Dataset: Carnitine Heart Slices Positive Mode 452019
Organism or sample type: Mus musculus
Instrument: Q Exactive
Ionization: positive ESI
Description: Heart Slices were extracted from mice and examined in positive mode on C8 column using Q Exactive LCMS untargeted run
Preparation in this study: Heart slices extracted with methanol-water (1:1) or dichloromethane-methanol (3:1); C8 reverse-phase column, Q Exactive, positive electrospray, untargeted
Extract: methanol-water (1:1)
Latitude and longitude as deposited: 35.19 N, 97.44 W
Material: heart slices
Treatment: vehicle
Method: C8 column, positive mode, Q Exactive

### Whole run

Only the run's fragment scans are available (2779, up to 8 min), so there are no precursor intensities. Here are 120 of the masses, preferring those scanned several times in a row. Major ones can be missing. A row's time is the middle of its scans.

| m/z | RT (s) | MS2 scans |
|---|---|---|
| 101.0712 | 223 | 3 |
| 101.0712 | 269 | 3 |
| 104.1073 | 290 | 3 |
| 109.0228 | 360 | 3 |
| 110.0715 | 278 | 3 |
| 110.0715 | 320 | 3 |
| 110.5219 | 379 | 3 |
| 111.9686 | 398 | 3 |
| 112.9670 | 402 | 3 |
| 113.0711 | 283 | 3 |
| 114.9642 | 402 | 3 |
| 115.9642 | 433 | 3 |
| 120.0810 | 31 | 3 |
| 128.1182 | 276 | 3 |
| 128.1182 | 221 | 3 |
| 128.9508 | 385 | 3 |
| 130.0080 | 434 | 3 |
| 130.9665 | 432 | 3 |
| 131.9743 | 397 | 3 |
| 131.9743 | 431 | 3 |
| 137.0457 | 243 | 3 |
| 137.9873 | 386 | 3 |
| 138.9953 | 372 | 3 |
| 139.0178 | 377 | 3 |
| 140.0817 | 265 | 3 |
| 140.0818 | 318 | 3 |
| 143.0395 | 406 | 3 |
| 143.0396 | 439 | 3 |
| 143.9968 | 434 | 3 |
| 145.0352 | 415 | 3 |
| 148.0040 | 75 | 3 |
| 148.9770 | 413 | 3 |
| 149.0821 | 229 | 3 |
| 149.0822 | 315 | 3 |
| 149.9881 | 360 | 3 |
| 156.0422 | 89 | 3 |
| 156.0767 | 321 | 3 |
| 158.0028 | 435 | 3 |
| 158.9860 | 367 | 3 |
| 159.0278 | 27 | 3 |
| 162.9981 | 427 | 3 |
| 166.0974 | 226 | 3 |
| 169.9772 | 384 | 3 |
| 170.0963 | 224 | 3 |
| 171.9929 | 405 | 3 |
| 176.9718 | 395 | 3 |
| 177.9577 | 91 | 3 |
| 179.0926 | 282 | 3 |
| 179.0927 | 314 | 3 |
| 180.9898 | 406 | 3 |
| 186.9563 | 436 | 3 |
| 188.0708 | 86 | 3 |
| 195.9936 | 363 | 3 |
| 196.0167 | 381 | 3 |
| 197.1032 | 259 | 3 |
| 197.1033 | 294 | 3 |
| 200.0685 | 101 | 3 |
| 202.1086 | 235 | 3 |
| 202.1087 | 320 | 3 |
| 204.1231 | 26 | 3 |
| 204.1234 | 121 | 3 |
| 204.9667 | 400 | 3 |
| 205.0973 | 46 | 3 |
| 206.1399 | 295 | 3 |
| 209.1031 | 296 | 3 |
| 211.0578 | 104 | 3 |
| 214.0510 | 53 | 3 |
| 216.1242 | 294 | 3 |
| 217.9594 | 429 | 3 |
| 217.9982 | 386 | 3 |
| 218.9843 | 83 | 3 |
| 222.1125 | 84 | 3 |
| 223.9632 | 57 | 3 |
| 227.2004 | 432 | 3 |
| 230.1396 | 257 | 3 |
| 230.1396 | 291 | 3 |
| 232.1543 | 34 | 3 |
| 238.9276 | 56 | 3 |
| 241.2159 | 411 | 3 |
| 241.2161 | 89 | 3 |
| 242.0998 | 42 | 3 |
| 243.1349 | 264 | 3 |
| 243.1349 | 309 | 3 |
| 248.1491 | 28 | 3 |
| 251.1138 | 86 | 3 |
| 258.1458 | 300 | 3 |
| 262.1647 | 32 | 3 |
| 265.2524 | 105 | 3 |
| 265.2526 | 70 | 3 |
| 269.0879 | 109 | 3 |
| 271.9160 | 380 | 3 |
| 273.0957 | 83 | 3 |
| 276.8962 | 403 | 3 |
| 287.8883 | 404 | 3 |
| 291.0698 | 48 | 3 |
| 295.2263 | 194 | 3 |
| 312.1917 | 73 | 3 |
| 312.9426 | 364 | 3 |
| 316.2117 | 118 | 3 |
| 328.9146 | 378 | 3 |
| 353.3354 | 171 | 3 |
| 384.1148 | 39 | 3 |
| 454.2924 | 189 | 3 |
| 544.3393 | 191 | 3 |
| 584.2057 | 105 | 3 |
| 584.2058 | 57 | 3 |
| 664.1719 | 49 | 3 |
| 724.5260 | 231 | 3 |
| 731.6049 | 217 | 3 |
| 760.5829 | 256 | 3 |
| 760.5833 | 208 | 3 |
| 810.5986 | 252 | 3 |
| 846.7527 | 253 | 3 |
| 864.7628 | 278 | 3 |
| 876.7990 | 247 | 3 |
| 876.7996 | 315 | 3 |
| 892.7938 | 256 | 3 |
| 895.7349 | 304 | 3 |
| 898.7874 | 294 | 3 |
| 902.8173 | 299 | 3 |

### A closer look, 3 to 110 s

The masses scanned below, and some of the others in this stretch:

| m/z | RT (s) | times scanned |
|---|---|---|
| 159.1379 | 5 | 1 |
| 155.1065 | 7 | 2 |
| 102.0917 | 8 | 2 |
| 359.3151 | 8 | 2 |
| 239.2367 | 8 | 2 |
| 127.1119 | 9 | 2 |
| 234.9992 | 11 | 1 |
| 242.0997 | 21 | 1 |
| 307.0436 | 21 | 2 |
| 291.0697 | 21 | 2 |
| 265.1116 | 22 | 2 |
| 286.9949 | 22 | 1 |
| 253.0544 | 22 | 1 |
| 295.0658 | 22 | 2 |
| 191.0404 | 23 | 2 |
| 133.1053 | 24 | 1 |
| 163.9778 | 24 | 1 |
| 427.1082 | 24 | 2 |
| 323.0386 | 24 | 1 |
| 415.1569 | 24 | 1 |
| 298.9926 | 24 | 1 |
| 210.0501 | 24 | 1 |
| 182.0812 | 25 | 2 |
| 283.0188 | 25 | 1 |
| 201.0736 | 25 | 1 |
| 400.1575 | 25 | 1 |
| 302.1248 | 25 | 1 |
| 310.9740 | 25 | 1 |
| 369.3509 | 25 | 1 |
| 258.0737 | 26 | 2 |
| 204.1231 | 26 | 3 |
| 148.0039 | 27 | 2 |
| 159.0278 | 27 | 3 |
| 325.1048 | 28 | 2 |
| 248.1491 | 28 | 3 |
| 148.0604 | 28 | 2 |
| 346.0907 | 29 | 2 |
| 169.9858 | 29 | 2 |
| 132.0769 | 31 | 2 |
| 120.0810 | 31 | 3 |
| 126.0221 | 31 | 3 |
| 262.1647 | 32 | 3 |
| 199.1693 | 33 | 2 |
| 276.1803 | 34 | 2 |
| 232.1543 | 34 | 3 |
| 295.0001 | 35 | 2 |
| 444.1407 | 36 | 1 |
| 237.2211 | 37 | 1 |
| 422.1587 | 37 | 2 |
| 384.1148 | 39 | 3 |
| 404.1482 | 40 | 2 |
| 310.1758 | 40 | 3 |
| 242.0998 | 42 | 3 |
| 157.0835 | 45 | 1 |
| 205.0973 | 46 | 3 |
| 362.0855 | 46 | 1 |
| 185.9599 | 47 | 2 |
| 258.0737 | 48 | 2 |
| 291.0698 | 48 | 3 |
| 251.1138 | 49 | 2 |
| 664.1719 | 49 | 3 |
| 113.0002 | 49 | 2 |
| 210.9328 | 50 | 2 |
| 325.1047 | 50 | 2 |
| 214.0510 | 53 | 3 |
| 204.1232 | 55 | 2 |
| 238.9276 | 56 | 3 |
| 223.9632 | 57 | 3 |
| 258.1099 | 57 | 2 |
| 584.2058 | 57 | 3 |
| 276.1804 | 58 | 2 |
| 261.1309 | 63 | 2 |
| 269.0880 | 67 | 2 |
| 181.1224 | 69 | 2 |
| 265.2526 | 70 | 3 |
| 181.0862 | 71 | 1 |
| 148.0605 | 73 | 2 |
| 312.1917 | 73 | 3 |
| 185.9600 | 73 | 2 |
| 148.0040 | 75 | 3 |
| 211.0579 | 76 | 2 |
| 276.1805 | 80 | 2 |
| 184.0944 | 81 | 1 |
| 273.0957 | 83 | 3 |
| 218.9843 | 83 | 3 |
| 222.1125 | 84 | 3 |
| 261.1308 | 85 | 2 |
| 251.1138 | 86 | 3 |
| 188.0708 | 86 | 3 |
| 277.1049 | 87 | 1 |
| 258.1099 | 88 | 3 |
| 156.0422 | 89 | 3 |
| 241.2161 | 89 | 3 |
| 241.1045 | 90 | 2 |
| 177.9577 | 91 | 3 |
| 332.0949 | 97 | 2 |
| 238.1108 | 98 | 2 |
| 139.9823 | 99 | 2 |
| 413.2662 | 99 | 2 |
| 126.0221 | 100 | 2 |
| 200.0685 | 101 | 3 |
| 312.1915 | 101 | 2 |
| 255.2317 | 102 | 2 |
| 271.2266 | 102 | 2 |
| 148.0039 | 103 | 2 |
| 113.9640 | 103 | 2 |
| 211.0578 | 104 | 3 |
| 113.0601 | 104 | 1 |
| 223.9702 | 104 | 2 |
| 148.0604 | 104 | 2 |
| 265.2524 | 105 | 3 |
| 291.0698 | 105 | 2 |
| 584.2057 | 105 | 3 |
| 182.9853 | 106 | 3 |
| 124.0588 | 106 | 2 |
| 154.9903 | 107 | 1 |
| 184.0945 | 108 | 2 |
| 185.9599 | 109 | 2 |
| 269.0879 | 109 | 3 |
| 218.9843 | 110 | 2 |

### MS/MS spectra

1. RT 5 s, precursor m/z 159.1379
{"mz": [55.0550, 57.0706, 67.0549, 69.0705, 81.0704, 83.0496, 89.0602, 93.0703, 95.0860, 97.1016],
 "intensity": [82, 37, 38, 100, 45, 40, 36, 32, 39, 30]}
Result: Small ions: 97.1016 C7H13+, 89.0602 C4H9O2+, 69.0705 C5H9+, 57.0706 C4H9+, 55.0550 C4H7+. Possible markers: 89.0602 (polyethylene glycol unit).

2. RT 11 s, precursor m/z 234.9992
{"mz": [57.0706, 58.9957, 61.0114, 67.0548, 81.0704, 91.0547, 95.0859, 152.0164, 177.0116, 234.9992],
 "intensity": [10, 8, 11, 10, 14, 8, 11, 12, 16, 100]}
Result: Tentative composition C10H7N2OS2+. This scan alone may not settle the call.

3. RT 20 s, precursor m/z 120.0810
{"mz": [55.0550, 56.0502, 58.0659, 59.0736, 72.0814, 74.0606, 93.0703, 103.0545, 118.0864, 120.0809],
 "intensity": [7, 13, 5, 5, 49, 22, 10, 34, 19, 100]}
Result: The ion is C8H10N+.

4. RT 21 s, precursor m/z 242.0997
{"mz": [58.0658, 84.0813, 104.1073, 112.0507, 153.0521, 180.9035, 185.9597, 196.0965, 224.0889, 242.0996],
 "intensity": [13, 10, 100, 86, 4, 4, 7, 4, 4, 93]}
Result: Tentatively pantothenic acid, CC(C)(CO)C(O)C(=O)NCCC(=O)O (C9H17NO5, [M+Na]+).
Fragment ions:
- 58.0658 = C3H8N+
- 84.0813 = C5H10N+
- 104.1073 = C5H14NO+
- 242.0996 = C9H17NNaO5+ precursor
Ranked candidates for C9H17NO5 [M+Na]+:
- pantothenic acid, CC(C)(CO)C(O)C(=O)NCCC(=O)O (56%)
- something else (44%)

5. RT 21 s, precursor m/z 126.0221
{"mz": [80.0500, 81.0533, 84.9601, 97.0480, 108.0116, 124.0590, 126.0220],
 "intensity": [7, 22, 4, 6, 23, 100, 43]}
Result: The ion is C2H8NO3S+. Some main peaks are unassigned, so the spectrum may be mixed.

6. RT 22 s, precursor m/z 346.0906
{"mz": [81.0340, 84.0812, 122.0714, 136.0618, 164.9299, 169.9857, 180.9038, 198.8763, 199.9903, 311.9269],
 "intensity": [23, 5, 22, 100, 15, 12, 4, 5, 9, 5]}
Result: Tentative composition C11H17N5O6P+.
Fragment ions:
- 81.0340 = C5H5O+
- 84.0812 = C5H10N+
- 122.0714 = C6H8N3+
- 169.9857 = C2H5NO6P+
Ranked candidates for C11H16N5O6P [M+H]+:
- COP(=O)(O)OCC1OC(n2cnc3c(N)ncnc32)CC1O (14%)
- something else (86%)

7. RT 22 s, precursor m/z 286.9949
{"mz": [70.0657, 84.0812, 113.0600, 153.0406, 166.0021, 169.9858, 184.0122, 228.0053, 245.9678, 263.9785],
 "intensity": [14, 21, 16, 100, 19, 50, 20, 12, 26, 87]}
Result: Small ions: 84.0812 C5H10N+, 70.0657 C4H8N+. Possible markers: 84.0812 (lysine or pipecolate immonium).

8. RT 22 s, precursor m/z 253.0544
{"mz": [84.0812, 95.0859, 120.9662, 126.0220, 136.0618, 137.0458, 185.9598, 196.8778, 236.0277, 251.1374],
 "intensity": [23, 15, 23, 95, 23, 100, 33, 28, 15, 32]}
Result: Neutral losses: NH3 to 236.0277. Small ions: 95.0859 C7H11+.

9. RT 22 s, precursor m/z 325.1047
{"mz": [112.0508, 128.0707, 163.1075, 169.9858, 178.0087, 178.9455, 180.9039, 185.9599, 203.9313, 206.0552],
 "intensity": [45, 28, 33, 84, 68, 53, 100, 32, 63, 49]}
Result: Small ions: 163.1075 C6H15N2O3+, 112.0508 C4H6N3O+.

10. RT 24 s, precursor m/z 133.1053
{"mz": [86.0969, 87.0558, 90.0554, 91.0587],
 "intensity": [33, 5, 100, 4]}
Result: Likely formula C6H13NO2 ([M+H]+, ion C6H14NO2+). The selected precursor is its M+1 isotope peak.

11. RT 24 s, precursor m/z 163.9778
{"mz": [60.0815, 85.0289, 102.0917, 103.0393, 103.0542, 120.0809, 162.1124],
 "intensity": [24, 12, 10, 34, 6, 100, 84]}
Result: The ion is C2H7KNO3S+. This ion alone may not settle the call. Some main peaks are unassigned, so the spectrum may be mixed.

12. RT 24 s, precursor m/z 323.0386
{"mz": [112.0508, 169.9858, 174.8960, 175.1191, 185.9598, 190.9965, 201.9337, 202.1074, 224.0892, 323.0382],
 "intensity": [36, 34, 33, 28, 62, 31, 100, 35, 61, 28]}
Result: Neutral losses: C5H8O4 to 190.9965. Small ions: 112.0508 C4H6N3O+.

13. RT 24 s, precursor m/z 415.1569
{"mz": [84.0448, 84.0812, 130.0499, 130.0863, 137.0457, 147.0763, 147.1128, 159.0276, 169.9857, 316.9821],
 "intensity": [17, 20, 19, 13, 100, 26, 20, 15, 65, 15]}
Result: Small ions: 147.1128 C6H15N2O2+, 147.0763 C5H11N2O3+, 130.0499 C5H8NO3+, 84.0812 C5H10N+, 84.0448 C4H6NO+. Possible markers: 84.0812 (lysine or pipecolate immonium), 84.0448 (glutamate or glutamine fragment). Tentative formulas, best first: C15H23N6O8+, score 0.12.

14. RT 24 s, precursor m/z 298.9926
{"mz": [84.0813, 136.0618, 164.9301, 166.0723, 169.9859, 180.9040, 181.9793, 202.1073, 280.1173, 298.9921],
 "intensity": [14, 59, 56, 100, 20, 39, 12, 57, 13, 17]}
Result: Small ions: 84.0813 C5H10N+.

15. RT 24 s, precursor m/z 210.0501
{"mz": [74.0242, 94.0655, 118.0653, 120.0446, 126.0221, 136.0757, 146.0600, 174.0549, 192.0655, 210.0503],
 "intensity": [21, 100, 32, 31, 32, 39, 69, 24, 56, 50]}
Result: Small ions: 74.0242 C2H4NO2+.

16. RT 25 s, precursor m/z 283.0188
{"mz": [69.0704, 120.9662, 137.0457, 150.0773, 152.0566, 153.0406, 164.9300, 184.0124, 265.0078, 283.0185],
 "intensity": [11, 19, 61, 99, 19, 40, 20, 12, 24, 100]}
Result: Likely formula C6H13O9P ([M+Na]+, ion C6H13NaO9P+).

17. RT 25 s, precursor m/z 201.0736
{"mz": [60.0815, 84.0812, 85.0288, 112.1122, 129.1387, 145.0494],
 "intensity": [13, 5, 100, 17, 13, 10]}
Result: Not annotated.

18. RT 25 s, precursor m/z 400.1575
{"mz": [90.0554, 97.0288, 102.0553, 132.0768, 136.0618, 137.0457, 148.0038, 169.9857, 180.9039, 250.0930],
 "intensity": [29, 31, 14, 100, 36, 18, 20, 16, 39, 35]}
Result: Small ions: 102.0553 C4H8NO2+, 97.0288 C5H5O2+, 90.0554 C3H8NO2+.

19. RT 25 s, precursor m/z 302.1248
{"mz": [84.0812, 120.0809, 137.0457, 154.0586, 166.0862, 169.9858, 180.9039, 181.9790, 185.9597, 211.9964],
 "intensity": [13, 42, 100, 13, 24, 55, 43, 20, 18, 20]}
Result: Small ions: 120.0809 C8H10N+, 84.0812 C5H10N+. Possible markers: 120.0809 (phenylalanine immonium).

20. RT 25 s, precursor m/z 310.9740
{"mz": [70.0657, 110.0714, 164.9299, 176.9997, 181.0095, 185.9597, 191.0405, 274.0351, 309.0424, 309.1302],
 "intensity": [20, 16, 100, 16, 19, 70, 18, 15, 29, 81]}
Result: Small ions: 110.0714 C5H8N3+, 70.0657 C4H8N+. Possible markers: 110.0714 (histidine immonium), 70.0657 (proline immonium).

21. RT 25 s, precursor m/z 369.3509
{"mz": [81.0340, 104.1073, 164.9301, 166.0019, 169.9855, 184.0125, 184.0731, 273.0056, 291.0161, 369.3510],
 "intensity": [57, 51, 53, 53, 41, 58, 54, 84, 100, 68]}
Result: Small ions: 104.1073 C5H14NO+, 81.0340 C5H5O+. Possible markers: 104.1073 (choline).

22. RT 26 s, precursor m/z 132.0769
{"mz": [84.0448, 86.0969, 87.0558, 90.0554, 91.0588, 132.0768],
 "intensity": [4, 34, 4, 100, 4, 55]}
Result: [M+H]+ of C4H9N3O2, probably Creatine, CN(CC(=O)O)C(=N)N.
Fragment ions:
- 90.0554 = C3H8NO2+ (loss of CH2N2)
- 132.0768 = C4H10N3O2+ precursor
Ranked candidates for C4H9N3O2 [M+H]+:
- Creatine, CN(CC(=O)O)C(=N)N (89%)
- something else (11%)

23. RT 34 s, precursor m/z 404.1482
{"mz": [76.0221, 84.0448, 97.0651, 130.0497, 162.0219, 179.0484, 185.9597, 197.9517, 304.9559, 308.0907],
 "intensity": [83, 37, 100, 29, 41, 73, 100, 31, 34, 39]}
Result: Tentative composition C16H26N3O7S+.
Fragment ions:
- 76.0221 = C2H6NS+
- 84.0448 = C4H6NO+
- 97.0651 = C6H9O+
- 130.0497 = C5H8NO3+
- 162.0219 = C5H8NO3S+
- 179.0484 = C5H11N2O3S+
- 308.0907 = C10H18N3O6S+ (loss of C6H8O)

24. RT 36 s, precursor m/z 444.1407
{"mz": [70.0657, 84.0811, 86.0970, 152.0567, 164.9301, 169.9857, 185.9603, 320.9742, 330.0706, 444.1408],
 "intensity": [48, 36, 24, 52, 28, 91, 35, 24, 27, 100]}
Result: Likely formula C16H27N3O8S ([M+Na]+, ion C16H27N3NaO8S+). This ion alone may not settle the call.
Fragment ions:
- 70.0657 = C4H8N+
- 84.0811 = C5H10N+
- 86.0970 = C5H12N+
- 152.0567 = C4H10NO5+
- 185.9603 = C4N3O4S+
- 444.1408 = C16H27N3NaO8S+ precursor

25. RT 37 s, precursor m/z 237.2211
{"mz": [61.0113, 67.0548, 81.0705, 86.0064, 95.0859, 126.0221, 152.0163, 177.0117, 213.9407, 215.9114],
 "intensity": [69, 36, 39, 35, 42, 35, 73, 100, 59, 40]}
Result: Small ions: 95.0859 C7H11+, 81.0705 C6H9+, 67.0548 C5H7+.

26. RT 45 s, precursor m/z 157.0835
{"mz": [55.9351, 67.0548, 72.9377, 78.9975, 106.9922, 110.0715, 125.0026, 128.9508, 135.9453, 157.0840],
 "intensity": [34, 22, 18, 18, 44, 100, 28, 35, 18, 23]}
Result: Tentative composition C6H14NaO3+. This spectrum alone may not be enough to confirm it. Some main peaks are unassigned, so the spectrum may be mixed.

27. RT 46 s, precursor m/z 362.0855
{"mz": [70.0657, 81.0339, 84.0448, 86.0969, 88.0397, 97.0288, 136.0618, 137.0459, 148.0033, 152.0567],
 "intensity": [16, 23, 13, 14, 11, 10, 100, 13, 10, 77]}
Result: Likely formula C11H16N5O7P ([M+H]+, ion C11H17N5O7P+).
Fragment ions:
- 70.0657 = C4H8N+
- 81.0339 = C5H5O+
- 84.0448 = C4H6NO+
- 86.0969 = C5H12N+
- 88.0397 = C3H6NO2+
- 97.0288 = C5H5O2+
- 137.0459 = C5H5N4O+

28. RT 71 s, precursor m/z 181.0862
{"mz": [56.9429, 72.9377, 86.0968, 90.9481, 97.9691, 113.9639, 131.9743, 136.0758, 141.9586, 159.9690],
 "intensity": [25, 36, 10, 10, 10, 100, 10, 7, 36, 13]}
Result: No confident match or formula.

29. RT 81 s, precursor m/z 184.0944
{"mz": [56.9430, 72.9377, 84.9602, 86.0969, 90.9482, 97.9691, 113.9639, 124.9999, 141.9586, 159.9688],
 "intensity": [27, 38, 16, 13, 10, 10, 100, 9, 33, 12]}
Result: The ion is C7H15NNaO3+. This ion alone may not settle the call. Some main peaks are unassigned, so the spectrum may be mixed.

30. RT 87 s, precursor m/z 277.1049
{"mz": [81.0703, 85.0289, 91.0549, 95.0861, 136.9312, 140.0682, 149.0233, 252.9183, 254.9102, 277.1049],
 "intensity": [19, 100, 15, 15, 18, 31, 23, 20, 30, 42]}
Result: Small ions: 95.0861 C7H11+, 91.0549 C7H7+, 85.0289 C4H5O2+, 81.0703 C6H9+.

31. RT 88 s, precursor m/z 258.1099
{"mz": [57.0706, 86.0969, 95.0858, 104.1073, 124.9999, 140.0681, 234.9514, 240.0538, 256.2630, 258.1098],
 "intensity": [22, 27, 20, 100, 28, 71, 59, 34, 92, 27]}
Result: The ion is C8H21NO6P+.

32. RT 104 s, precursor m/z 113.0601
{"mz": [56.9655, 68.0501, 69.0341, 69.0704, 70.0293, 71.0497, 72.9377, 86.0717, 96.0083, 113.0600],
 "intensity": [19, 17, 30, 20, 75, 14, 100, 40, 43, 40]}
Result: Tentative composition C6H9O2+. Possibly formed in the source.

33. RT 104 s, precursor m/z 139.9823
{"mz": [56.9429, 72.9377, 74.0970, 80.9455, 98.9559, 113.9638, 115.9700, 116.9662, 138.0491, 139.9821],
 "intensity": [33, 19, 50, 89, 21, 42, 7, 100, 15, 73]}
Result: Likely inorganic or metal-containing ion.

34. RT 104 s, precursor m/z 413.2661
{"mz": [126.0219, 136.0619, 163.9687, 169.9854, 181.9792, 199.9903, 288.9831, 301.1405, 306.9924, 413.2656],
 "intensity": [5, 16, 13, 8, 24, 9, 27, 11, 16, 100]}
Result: Not annotated.

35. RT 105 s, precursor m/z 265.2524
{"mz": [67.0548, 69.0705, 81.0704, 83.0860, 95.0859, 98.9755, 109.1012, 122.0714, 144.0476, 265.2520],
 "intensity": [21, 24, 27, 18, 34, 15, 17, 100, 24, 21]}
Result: The ion is C18H33O+.
Fragment ions:
- 67.0548 = C5H7+
- 69.0705 = C5H9+
- 81.0704 = C6H9+
- 83.0860 = C6H11+
- 95.0859 = C7H11+
- 109.1012 = C8H13+
- 265.2520 = C18H33O+ precursor

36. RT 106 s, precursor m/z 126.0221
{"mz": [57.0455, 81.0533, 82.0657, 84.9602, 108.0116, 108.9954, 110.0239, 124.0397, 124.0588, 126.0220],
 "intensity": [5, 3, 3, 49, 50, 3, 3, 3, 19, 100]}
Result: [M+H]+ of C2H7NO3S: Taurine, NCCS(=O)(=O)O.

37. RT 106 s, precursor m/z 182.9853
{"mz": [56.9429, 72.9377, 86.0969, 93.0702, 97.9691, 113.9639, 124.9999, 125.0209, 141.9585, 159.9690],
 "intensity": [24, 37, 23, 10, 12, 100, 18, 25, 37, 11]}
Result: Likely inorganic or metal-containing ion.

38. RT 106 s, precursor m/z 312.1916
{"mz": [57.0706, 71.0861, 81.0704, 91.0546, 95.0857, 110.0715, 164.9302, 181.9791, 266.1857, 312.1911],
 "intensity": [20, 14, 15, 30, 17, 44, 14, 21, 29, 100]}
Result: Likely formula C15H25N3O4 ([M+H]+, ion C15H26N3O4+).
Fragment ions:
- 57.0706 = C4H9+
- 71.0861 = C5H11+
- 81.0704 = C6H9+
- 91.0546 = C7H7+
- 95.0857 = C7H11+
- 110.0715 = C5H8N3+
- 312.1911 = C15H26N3O4+ precursor
Ranked candidates for C15H25N3O4 [M+H]+:
- O=C(CCCCCCCCO)NC(Cc1cnc[nH]1)C(=O)O (in silico) (7%)
- CCCCCCCC(O)C(=O)NC(Cc1cnc[nH]1)C(=O)O (in silico) (6%)
- something else (87%)

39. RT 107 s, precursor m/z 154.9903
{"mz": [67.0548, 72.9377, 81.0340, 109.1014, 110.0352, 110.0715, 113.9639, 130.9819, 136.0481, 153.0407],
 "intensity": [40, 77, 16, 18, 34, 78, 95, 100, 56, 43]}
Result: Reads as iron adduct ion (FeC4H7N2O+). This scan alone may not settle the call.

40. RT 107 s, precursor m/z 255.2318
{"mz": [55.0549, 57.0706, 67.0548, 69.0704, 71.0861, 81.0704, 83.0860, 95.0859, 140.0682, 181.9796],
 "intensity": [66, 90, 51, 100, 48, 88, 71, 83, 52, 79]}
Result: Small ions: 95.0859 C7H11+, 83.0860 C6H11+, 81.0704 C6H9+, 71.0861 C5H11+, 69.0704 C5H9+, 67.0548 C5H7+, 57.0706 C4H9+, 55.0549 C4H7+.

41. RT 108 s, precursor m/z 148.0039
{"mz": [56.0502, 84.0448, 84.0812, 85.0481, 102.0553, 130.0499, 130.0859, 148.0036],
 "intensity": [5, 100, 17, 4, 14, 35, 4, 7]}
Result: Tentative composition C2H7NNaO3S+. This spectrum alone may not be enough to confirm it. Some main peaks are unassigned, so the spectrum may be mixed.

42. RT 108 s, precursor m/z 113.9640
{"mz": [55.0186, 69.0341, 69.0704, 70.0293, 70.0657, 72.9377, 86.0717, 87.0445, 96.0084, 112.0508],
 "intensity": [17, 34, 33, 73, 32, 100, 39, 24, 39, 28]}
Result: Reads as iron adduct ion (FeC2H4NO+). This scan alone may not settle the call.

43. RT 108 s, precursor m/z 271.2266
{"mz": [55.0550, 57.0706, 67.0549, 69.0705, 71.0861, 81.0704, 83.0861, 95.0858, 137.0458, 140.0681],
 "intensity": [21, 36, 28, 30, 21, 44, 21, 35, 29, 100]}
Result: Tentative composition C16H31O3+.
Fragment ions:
- 55.0550 = C4H7+
- 57.0706 = C4H9+
- 67.0549 = C5H7+
- 69.0705 = C5H9+
- 71.0861 = C5H11+
- 81.0704 = C6H9+
- 83.0861 = C6H11+
- 95.0858 = C7H11+

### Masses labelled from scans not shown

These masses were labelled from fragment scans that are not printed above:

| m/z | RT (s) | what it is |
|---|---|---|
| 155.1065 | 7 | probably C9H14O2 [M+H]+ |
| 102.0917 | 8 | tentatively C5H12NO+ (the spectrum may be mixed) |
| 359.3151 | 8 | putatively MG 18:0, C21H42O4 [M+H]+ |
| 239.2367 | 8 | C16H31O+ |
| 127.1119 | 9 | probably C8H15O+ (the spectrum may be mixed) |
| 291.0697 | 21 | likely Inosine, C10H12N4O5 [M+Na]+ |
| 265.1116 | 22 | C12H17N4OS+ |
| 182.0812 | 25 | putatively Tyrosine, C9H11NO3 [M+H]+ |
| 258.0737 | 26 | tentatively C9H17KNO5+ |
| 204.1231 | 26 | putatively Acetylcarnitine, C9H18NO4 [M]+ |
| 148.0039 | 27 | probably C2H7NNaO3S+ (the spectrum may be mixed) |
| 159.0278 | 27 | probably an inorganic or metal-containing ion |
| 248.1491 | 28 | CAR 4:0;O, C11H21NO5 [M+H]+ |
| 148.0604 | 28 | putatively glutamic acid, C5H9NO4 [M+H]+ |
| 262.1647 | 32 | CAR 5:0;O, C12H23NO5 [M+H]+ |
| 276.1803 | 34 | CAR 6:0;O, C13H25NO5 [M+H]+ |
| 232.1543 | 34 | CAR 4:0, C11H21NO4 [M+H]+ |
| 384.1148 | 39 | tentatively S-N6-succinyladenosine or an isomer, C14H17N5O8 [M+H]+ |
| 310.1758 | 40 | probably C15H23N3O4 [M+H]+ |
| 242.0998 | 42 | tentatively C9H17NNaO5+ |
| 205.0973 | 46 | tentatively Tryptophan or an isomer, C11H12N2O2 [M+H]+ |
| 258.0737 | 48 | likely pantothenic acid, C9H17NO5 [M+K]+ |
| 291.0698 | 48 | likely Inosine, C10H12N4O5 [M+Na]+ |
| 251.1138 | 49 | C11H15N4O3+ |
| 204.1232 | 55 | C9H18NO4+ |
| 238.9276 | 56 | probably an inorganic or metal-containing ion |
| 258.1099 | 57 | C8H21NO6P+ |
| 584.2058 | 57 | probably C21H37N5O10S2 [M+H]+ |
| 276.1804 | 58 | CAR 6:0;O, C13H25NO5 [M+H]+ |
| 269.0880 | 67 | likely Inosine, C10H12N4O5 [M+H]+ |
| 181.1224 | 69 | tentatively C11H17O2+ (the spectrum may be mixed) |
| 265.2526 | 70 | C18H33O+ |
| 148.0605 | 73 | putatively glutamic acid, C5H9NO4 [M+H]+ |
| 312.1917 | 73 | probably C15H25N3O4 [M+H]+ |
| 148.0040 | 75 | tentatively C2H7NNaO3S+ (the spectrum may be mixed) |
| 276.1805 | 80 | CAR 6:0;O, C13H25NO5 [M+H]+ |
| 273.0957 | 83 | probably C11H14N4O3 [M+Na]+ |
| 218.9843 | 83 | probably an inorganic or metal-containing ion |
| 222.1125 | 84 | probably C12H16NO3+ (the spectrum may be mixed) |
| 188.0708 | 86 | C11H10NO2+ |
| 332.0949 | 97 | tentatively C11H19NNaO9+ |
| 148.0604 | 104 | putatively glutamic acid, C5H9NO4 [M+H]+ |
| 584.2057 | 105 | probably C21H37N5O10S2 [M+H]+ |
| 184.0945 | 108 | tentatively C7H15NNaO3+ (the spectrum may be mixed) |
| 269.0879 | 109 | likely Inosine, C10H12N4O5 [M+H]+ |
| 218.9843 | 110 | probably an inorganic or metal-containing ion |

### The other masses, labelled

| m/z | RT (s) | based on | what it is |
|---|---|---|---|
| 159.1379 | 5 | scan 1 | unknown |
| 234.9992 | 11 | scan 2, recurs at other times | tentatively C10H7N2OS2+ (perhaps background, or a peak's tail) |
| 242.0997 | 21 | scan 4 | tentatively pantothenic acid, C9H17NO5 [M+Na]+ |
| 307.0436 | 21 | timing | probably [M+K]+ of the molecule that gives 291.0697 (likely Inosine) |
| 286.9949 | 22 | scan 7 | unknown |
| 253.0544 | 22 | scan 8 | unknown |
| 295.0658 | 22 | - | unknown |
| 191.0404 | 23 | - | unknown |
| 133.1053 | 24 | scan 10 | perhaps an isotope peak of C6H14NO2+ |
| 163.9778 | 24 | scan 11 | probably C2H7KNO3S+ (the spectrum may be mixed) |
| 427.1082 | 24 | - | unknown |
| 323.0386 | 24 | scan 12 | unknown |
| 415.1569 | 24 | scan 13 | unknown |
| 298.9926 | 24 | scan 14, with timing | probably [M+K]+ of the molecule that gives 283.0188 (C6H13O9P) |
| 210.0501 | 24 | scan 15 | unknown |
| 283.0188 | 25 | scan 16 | probably C6H13O9P [M+Na]+ |
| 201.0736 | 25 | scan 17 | unknown |
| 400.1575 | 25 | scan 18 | unknown |
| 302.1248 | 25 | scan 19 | unknown |
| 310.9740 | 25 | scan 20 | unknown |
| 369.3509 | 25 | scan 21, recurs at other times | unknown (perhaps background, or a peak's tail) |
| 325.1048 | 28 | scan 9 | unknown |
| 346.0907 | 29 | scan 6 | tentatively C11H17N5O6P+ |
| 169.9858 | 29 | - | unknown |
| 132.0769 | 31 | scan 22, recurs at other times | likely Creatine, C4H9N3O2 [M+H]+ (perhaps background, or a peak's tail) |
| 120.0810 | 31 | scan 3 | probably C8H10N+ |
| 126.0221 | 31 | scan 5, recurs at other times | probably C2H8NO3S+ (the spectrum may be mixed) (perhaps background, or a peak's tail) |
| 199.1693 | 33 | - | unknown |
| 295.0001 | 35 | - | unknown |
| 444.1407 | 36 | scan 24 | probably C16H27N3O8S [M+Na]+ |
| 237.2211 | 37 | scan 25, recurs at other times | unknown (perhaps background, or a peak's tail) |
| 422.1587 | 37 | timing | probably [M+H]+ of the molecule that gives 444.1407 (C16H27N3O8S) |
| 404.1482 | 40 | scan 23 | tentatively C16H26N3O7S+ |
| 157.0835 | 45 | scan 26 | tentatively C6H14NaO3+ (the spectrum may be mixed) |
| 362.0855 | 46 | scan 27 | probably C11H16N5O7P [M+H]+ |
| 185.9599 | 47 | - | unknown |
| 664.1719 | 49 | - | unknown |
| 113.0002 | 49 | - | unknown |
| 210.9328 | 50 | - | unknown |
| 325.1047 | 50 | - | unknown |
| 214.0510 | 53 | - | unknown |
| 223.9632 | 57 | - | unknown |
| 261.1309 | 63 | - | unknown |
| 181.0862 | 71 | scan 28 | unknown |
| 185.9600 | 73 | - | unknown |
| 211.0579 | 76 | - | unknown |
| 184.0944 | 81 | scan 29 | probably C7H15NNaO3+ (the spectrum may be mixed) |
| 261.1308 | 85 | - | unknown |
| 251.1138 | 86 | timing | probably [M+H]+ of the molecule that gives 273.0957 (C11H14N4O3) |
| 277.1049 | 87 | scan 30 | unknown |
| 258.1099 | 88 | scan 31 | probably C8H21NO6P+ |
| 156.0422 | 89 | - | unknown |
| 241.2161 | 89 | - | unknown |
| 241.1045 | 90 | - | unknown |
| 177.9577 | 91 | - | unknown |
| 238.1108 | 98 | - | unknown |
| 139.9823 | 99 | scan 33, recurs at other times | probably an inorganic or metal-containing ion (perhaps background, or a peak's tail) |
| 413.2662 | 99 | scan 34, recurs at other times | unknown (perhaps background, or a peak's tail) |
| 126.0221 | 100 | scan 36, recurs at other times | likely Taurine, C2H7NO3S [M+H]+ (perhaps background, or a peak's tail) |
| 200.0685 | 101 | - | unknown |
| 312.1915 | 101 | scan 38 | probably C15H25N3O4 [M+H]+ |
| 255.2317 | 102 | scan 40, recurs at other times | unknown (perhaps background, or a peak's tail) |
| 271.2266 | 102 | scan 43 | tentatively C16H31O3+ |
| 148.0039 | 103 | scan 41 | tentatively C2H7NNaO3S+ (the spectrum may be mixed) |
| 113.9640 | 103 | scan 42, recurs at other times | probably an iron adduct ion (perhaps background, or a peak's tail) |
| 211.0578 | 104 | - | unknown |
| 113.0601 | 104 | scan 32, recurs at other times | tentatively C6H9O2+ (perhaps background, or a peak's tail) |
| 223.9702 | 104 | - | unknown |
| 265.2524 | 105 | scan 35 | C18H33O+ |
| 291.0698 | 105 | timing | probably [M+Na]+ of the molecule that gives 269.0879 (likely Inosine) |
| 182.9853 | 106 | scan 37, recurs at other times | probably an inorganic or metal-containing ion (perhaps background, or a peak's tail) |
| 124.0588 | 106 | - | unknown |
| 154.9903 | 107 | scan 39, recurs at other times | probably an iron adduct ion (perhaps background, or a peak's tail) |
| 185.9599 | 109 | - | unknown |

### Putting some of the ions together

- At 21 s, 2 masses probably come from one molecule, likely Inosine (C10H12N4O5): 291.0697 [M+Na]+ and 307.0436 [M+K]+.
- At 25 s, 2 masses probably come from one molecule, C6H13O9P: 283.0188 [M+Na]+ and 298.9926 [M+K]+.
- At 36 s, 2 masses probably come from one molecule, C16H27N3O8S: 444.1407 [M+Na]+ and 422.1587 [M+H]+.
- At 83 s, 2 masses probably come from one molecule, C11H14N4O3: 273.0957 [M+Na]+ and 251.1138 [M+H]+.
- At 109 s, 2 masses probably come from one molecule, likely Inosine (C10H12N4O5): 269.0879 [M+H]+ and 291.0698 [M+Na]+.